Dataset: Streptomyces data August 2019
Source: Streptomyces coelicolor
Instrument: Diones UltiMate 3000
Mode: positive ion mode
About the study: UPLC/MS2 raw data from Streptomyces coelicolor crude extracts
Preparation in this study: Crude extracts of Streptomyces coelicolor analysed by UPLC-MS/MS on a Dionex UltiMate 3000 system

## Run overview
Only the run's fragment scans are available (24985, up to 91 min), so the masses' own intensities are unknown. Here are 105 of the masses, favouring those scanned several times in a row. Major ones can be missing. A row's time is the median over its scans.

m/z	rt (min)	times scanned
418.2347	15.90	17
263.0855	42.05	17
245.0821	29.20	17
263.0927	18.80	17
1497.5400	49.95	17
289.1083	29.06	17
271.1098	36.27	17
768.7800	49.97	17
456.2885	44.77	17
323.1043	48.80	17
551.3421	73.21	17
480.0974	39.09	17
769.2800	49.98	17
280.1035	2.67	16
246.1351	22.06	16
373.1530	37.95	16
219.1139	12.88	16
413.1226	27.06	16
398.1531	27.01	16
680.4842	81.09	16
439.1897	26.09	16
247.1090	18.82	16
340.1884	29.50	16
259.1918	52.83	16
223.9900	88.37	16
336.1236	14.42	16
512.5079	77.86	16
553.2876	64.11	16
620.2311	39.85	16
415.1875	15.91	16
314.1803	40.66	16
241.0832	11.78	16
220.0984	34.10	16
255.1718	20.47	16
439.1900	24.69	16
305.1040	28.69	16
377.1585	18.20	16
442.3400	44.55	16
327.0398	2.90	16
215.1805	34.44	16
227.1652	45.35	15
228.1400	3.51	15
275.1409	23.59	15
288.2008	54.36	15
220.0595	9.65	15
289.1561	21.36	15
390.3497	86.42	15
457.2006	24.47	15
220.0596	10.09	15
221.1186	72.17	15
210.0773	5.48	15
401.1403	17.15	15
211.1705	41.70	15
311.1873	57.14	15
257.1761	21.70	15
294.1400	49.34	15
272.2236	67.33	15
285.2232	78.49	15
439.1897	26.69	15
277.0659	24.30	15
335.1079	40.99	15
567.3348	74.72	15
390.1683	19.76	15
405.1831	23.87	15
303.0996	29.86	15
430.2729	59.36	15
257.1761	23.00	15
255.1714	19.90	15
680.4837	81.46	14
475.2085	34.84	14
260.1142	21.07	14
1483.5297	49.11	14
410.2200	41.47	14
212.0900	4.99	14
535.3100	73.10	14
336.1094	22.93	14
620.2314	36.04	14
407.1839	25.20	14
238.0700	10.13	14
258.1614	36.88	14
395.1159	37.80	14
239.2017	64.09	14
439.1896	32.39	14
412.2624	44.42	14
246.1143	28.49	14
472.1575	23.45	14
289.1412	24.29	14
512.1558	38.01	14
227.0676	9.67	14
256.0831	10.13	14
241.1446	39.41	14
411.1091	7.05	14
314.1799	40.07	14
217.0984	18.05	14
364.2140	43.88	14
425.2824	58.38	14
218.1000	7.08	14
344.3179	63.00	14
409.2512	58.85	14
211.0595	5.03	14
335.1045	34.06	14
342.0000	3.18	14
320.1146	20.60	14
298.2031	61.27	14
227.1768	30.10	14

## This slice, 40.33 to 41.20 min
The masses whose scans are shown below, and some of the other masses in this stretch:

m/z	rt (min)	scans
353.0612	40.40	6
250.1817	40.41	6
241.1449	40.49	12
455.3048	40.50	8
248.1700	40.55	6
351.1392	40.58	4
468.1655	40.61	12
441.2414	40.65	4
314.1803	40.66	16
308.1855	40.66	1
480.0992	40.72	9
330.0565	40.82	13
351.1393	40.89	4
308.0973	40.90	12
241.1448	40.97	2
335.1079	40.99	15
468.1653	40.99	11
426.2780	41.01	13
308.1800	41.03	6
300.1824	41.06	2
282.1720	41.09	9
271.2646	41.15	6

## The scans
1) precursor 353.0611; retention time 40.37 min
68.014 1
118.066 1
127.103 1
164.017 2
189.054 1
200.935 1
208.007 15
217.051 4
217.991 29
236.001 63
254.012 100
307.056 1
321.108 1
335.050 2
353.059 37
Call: Best ion formula, uncertain: C18H13N2O4S+.
Assigned peaks: 208.007 C9H6NO3S+; 217.051 C12H9O4+; 236.001 C10H6NO4S+; 353.059 C18H13N2O4S+ (precursor)

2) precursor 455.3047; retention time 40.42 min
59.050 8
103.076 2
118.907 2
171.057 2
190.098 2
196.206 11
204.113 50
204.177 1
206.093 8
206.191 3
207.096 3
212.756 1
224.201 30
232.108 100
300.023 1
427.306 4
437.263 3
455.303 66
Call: Formula candidates: C26H39N4O3+ 0.32. Low-mass fragments fit 59.050 C3H7O+.

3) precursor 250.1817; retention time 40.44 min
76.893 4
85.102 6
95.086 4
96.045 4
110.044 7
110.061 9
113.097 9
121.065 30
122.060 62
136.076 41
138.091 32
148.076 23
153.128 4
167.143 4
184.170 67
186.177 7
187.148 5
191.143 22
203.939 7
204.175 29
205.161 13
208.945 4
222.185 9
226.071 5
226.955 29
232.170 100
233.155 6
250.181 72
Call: The ion is C15H24NO2+.
Assigned peaks: 85.102 C6H13+; 95.086 C7H11+; 96.045 C5H6NO+; 110.061 C6H8NO+; 113.097 C7H13O+; 121.065 C8H9O+; 122.060 C7H8NO+; 136.076 C8H10NO+; 138.091 C8H12NO+; 148.076 C9H10NO+; 153.128 C10H17O+ loss of C5H7NO; 184.170 C11H22NO+ loss of C4H2O; 187.148 C14H19+ loss of CH5NO2; 191.143 C13H19O+ loss of C2H5NO; 204.175 C14H22N+ loss of CH2O2; 222.185 C14H24NO+ loss of CO; 232.170 C15H22NO+ loss of H2O; 233.155 C15H21O2+ loss of NH3; 250.181 C15H24NO2+ (precursor)

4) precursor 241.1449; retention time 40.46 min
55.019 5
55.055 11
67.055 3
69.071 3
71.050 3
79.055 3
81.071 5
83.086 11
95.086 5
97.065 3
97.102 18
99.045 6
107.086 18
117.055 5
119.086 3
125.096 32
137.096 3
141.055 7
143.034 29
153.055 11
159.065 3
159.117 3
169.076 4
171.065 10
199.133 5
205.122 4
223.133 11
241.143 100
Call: The ion is C13H21O4+.
Assigned peaks: 55.019 C3H3O+; 55.055 C4H7+; 67.055 C5H7+; 69.071 C5H9+; 71.050 C4H7O+; 79.055 C6H7+; 81.071 C6H9+; 83.086 C6H11+; 95.086 C7H11+; 97.065 C6H9O+; 97.102 C7H13+; 99.045 C5H7O2+; 107.086 C8H11+; 117.055 C5H9O3+; 119.086 C9H11+; 125.096 C8H13O+; 137.096 C9H13O+; 141.055 C7H9O3+; 143.034 C6H7O4+ loss of C7H14; 153.055 C8H9O3+ loss of C5H12O; 159.065 C7H11O4+ loss of C6H10; 159.117 C12H15+; 171.065 C8H11O4+ loss of C5H10; 199.133 C11H19O3+ loss of C2H2O; 205.122 C13H17O2+ loss of 2 H2O; 223.133 C13H19O3+ loss of H2O; 241.143 C13H21O4+ (precursor)

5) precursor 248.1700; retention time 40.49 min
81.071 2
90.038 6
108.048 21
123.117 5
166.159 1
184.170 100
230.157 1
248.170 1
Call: C12H26NO2S+; most likely C12H25NO2S as [M+H]+. No structure assigned. Likely class: Fatty Acyls.
Assigned peaks: 90.038 C3H8NS+; 108.048 C3H10NOS+; 123.117 C9H15+; 184.170 C11H22NO+ loss of CH4OS; 248.170 C12H26NO2S+ (precursor)

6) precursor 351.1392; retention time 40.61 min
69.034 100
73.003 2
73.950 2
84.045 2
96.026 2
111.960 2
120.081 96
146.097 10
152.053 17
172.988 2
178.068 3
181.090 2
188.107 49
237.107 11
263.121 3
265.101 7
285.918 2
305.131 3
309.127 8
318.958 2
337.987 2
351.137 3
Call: C17H23N2O4S+; most likely C17H22N2O4S as [M+H]+. No structure assigned. Likely class: Carboxylic acids and derivatives.
Assigned peaks: 69.034 C4H5O+; 120.081 C8H10N+; 146.097 C10H12N+; 152.053 C8H10NS+; 188.107 C12H14NO+; 237.107 C12H17N2OS+; 265.101 C13H17N2O2S+ loss of C4H6O2; 309.127 C15H21N2O3S+ loss of C2H2O; 351.137 C17H23N2O4S+ (precursor)

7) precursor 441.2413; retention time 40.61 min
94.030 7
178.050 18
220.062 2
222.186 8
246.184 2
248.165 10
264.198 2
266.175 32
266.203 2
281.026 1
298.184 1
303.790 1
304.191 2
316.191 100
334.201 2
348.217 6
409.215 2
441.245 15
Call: Best ion formula, uncertain: C25H33N2O5+.
Assigned peaks: 94.030 C5H4NO+; 178.050 C9H8NO3+; 222.186 C14H24NO+; 248.165 C15H22NO2+; 266.175 C15H24NO3+; 316.191 C19H26NO3+; 348.217 C20H30NO4+ loss of C5H3NO; 441.245 C25H33N2O5+ (precursor)

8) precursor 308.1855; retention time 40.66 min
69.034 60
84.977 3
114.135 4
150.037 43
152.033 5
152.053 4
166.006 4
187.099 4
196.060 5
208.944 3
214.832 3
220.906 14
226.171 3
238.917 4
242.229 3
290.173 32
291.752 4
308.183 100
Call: C15H27NNaO4+; most likely C15H27NO4 as [M+Na]+. No structure assigned. This ion alone may not settle the call.
Assigned peaks: 69.034 C4H5O+; 152.033 C5H7NNaO3+; 290.173 C15H25NNaO3+ loss of H2O; 308.183 C15H27NNaO4+ (precursor)

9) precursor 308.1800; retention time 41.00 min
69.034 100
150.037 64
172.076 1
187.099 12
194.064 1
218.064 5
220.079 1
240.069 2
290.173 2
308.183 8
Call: Formula candidates: C16H26N3OS+ 0.78. The first would be C16H25N3OS as [M+H]+. If C16H26N3OS+: peaks explained: 150.037 C8H8NS+, 69.034 C4H5O+.

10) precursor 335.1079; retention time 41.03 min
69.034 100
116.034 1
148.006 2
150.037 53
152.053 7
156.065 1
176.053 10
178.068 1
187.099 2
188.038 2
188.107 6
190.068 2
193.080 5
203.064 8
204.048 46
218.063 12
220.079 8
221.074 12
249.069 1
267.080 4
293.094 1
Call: The ion is C16H19N2O4S+.
Assigned peaks: 69.034 C4H5O+; 150.037 C8H8NS+; 152.053 C8H10NS+; 176.053 C10H10NS+; 188.107 C12H14NO+; 193.080 C10H13N2S+; 203.064 C11H11N2S+; 204.048 C11H10NOS+; 218.063 C12H12NOS+; 220.079 C12H14NOS+; 221.074 C11H13N2OS+

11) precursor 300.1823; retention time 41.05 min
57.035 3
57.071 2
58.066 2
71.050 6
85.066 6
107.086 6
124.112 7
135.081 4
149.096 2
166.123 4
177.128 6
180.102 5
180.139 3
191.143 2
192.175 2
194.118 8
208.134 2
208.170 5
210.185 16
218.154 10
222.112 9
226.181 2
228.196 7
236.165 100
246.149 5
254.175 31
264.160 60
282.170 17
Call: The ion is C15H26NO5+.
Assigned peaks: 71.050 C4H7O+; 85.066 C5H9O+; 107.086 C8H11+; 124.112 C8H14N+; 135.081 C9H11O+; 166.123 C10H16NO+; 177.128 C12H17O+; 180.102 C10H14NO2+; 194.118 C11H16NO2+; 208.170 C13H22NO+ loss of C2H4O4; 210.185 C13H24NO+ loss of C2H2O4; 218.154 C14H20NO+; 222.112 C12H16NO3+; 228.196 C13H26NO2+ loss of C2O3; 236.165 C14H22NO2+ loss of CH2O2 + H2O; 246.149 C15H20NO2+ loss of 3 H2O; 254.175 C14H24NO3+ loss of CH2O2; 264.160 C15H22NO3+ loss of 2 H2O; 282.170 C15H24NO4+ loss of H2O

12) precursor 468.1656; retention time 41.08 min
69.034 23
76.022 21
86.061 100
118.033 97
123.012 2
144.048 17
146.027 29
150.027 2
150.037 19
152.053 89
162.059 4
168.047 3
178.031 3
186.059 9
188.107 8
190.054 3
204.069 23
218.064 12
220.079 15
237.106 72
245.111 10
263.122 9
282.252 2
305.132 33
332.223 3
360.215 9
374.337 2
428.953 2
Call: Low-mass fragments fit 86.061 C4H8NO+, 69.034 C4H5O+.

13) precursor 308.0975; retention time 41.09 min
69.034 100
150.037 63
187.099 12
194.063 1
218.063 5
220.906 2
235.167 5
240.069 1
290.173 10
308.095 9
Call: Best ion formula, uncertain: C15H18NO4S+.
Assigned peaks: 69.034 C4H5O+; 150.037 C8H8NS+; 187.099 C12H13NO+•; 218.063 C12H12NOS+ loss of C3H6O3; 308.095 C15H18NO4S+ (precursor)

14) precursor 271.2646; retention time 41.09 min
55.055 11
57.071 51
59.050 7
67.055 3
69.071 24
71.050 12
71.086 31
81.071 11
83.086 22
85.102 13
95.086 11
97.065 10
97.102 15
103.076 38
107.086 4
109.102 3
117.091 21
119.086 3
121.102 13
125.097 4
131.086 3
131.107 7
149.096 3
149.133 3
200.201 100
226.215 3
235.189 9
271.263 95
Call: C17H35O2+; most likely C17H34O2 as [M+H]+. No structure assigned.
Assigned peaks: 55.055 C4H7+; 57.071 C4H9+; 59.050 C3H7O+; 69.071 C5H9+; 71.050 C4H7O+; 71.086 C5H11+; 81.071 C6H9+; 83.086 C6H11+; 85.102 C6H13+; 95.086 C7H11+; 97.065 C6H9O+; 97.102 C7H13+; 103.076 C5H11O2+; 117.091 C6H13O2+; 121.102 C9H13+; 131.107 C7H15O2+; 271.263 C17H35O2+ (precursor)

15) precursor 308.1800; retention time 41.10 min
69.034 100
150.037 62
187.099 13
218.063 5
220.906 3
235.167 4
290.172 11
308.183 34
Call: Formula candidates: C16H26N3OS+ 0.68. The first would be C16H25N3OS as [M+H]+. If C16H26N3OS+: assigned ions: 150.037 C8H8NS+, 69.034 C4H5O+.

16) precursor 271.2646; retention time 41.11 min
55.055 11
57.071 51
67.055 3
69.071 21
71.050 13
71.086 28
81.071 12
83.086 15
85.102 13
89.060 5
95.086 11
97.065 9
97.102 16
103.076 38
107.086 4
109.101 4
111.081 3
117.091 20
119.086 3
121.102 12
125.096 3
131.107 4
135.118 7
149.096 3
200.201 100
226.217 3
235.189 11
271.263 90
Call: C17H35O2+; most likely C17H34O2 as [M+H]+. No structure assigned.
Assigned peaks: 55.055 C4H7+; 57.071 C4H9+; 69.071 C5H9+; 71.050 C4H7O+; 71.086 C5H11+; 81.071 C6H9+; 83.086 C6H11+; 85.102 C6H13+; 95.086 C7H11+; 97.065 C6H9O+; 97.102 C7H13+; 103.076 C5H11O2+; 117.091 C6H13O2+; 121.102 C9H13+; 135.118 C10H15+; 271.263 C17H35O2+ (precursor)

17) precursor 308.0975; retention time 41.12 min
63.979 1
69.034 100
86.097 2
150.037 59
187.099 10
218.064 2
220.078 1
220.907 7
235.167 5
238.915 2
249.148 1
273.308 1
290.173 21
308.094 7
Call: Best ion formula, uncertain: C15H18NO4S+.
Assigned peaks: 69.034 C4H5O+; 150.037 C8H8NS+; 187.099 C12H13NO+•; 308.094 C15H18NO4S+ (precursor)

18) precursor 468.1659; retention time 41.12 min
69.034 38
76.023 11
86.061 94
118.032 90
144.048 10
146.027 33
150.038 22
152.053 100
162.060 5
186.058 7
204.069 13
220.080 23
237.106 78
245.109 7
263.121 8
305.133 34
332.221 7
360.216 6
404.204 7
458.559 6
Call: Low-mass fragments fit 86.061 C4H8NO+, 69.034 C4H5O+.

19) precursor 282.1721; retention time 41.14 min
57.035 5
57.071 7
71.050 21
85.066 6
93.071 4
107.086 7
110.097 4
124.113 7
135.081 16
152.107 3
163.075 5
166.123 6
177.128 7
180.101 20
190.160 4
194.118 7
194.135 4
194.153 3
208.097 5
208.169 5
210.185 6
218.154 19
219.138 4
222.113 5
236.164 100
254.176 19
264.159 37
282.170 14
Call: C15H24NO4+; most likely C15H23NO4 as [M+H]+. No structure assigned.
Assigned peaks: 57.035 C3H5O+; 57.071 C4H9+; 71.050 C4H7O+; 85.066 C5H9O+; 93.071 C7H9+; 107.086 C8H11+; 110.097 C7H12N+; 124.113 C8H14N+; 135.081 C9H11O+; 163.075 C10H11O2+; 166.123 C10H16NO+; 177.128 C12H17O+; 190.160 C13H20N+ loss of C2H4O4; 194.118 C11H16NO2+ loss of C4H8O2; 208.097 C11H14NO3+ loss of C4H10O; 208.169 C13H22NO+ loss of C2H2O3; 210.185 C13H24NO+ loss of C2O3; 218.154 C14H20NO+ loss of CH2O2 + H2O; 222.113 C12H16NO3+ loss of C3H8O; 236.164 C14H22NO2+ loss of CH2O2; 254.176 C14H24NO3+ loss of CO; 264.159 C15H22NO3+ loss of H2O; 282.170 C15H24NO4+ (precursor)

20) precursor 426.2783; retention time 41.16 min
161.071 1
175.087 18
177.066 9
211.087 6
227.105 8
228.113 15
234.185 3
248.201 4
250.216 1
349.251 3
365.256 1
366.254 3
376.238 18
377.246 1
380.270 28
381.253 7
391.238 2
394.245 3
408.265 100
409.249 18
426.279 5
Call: C25H36N3O3+; most likely C25H35N3O3 as [M+H]+. No structure assigned.
Assigned peaks: 175.087 C10H11N2O+; 177.066 C9H9N2O2+; 211.087 C13H11N2O+; 228.113 C13H14N3O+; 248.201 C16H26NO+; 376.238 C24H30N3O+; 380.270 C24H34N3O+ loss of CH2O2; 381.253 C24H33N2O2+ loss of CH3NO; 408.265 C25H34N3O2+ loss of H2O; 409.249 C25H33N2O3+ loss of NH3; 426.279 C25H36N3O3+ (precursor)

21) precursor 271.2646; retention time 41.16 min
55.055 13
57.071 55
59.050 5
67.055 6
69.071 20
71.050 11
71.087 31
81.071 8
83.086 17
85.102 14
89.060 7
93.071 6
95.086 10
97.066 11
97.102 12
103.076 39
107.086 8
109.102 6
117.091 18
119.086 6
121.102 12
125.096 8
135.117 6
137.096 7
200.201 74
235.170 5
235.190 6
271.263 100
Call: C17H35O2+; most likely C17H34O2 as [M+H]+. No structure assigned.
Assigned peaks: 55.055 C4H7+; 57.071 C4H9+; 59.050 C3H7O+; 67.055 C5H7+; 69.071 C5H9+; 71.050 C4H7O+; 71.087 C5H11+; 81.071 C6H9+; 83.086 C6H11+; 85.102 C6H13+; 93.071 C7H9+; 95.086 C7H11+; 97.066 C6H9O+; 97.102 C7H13+; 103.076 C5H11O2+; 107.086 C8H11+; 109.102 C8H13+; 117.091 C6H13O2+; 121.102 C9H13+; 125.096 C8H13O+; 135.117 C10H15+; 271.263 C17H35O2+ (precursor)

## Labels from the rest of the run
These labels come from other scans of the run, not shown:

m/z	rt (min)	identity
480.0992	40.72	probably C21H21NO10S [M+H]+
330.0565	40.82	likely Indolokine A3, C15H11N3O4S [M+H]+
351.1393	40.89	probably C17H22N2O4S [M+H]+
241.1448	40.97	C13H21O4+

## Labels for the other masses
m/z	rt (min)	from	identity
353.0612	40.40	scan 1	tentatively C18H13N2O4S+
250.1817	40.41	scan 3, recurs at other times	C15H24NO2+ (perhaps background, or a peak's tail)
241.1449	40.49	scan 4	C13H21O4+
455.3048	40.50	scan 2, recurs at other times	unassigned (perhaps background, or a peak's tail)
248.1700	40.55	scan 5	probably C12H25NO2S [M+H]+
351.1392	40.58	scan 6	probably C17H22N2O4S [M+H]+
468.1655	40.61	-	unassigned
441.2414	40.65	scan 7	tentatively C25H33N2O5+
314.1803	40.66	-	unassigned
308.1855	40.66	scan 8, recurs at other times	probably C15H27NO4 [M+Na]+ (perhaps background, or a peak's tail)
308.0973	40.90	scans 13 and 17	tentatively C15H18NO4S+
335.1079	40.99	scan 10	C16H19N2O4S+
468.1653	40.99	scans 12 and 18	unassigned
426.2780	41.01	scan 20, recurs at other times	probably C25H35N3O3 [M+H]+ (perhaps background, or a peak's tail)
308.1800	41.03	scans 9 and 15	unassigned
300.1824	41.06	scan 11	C15H26NO5+
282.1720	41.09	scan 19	probably C15H23NO4 [M+H]+
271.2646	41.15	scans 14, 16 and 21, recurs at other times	probably C17H34O2 [M+H]+ (perhaps background, or a peak's tail)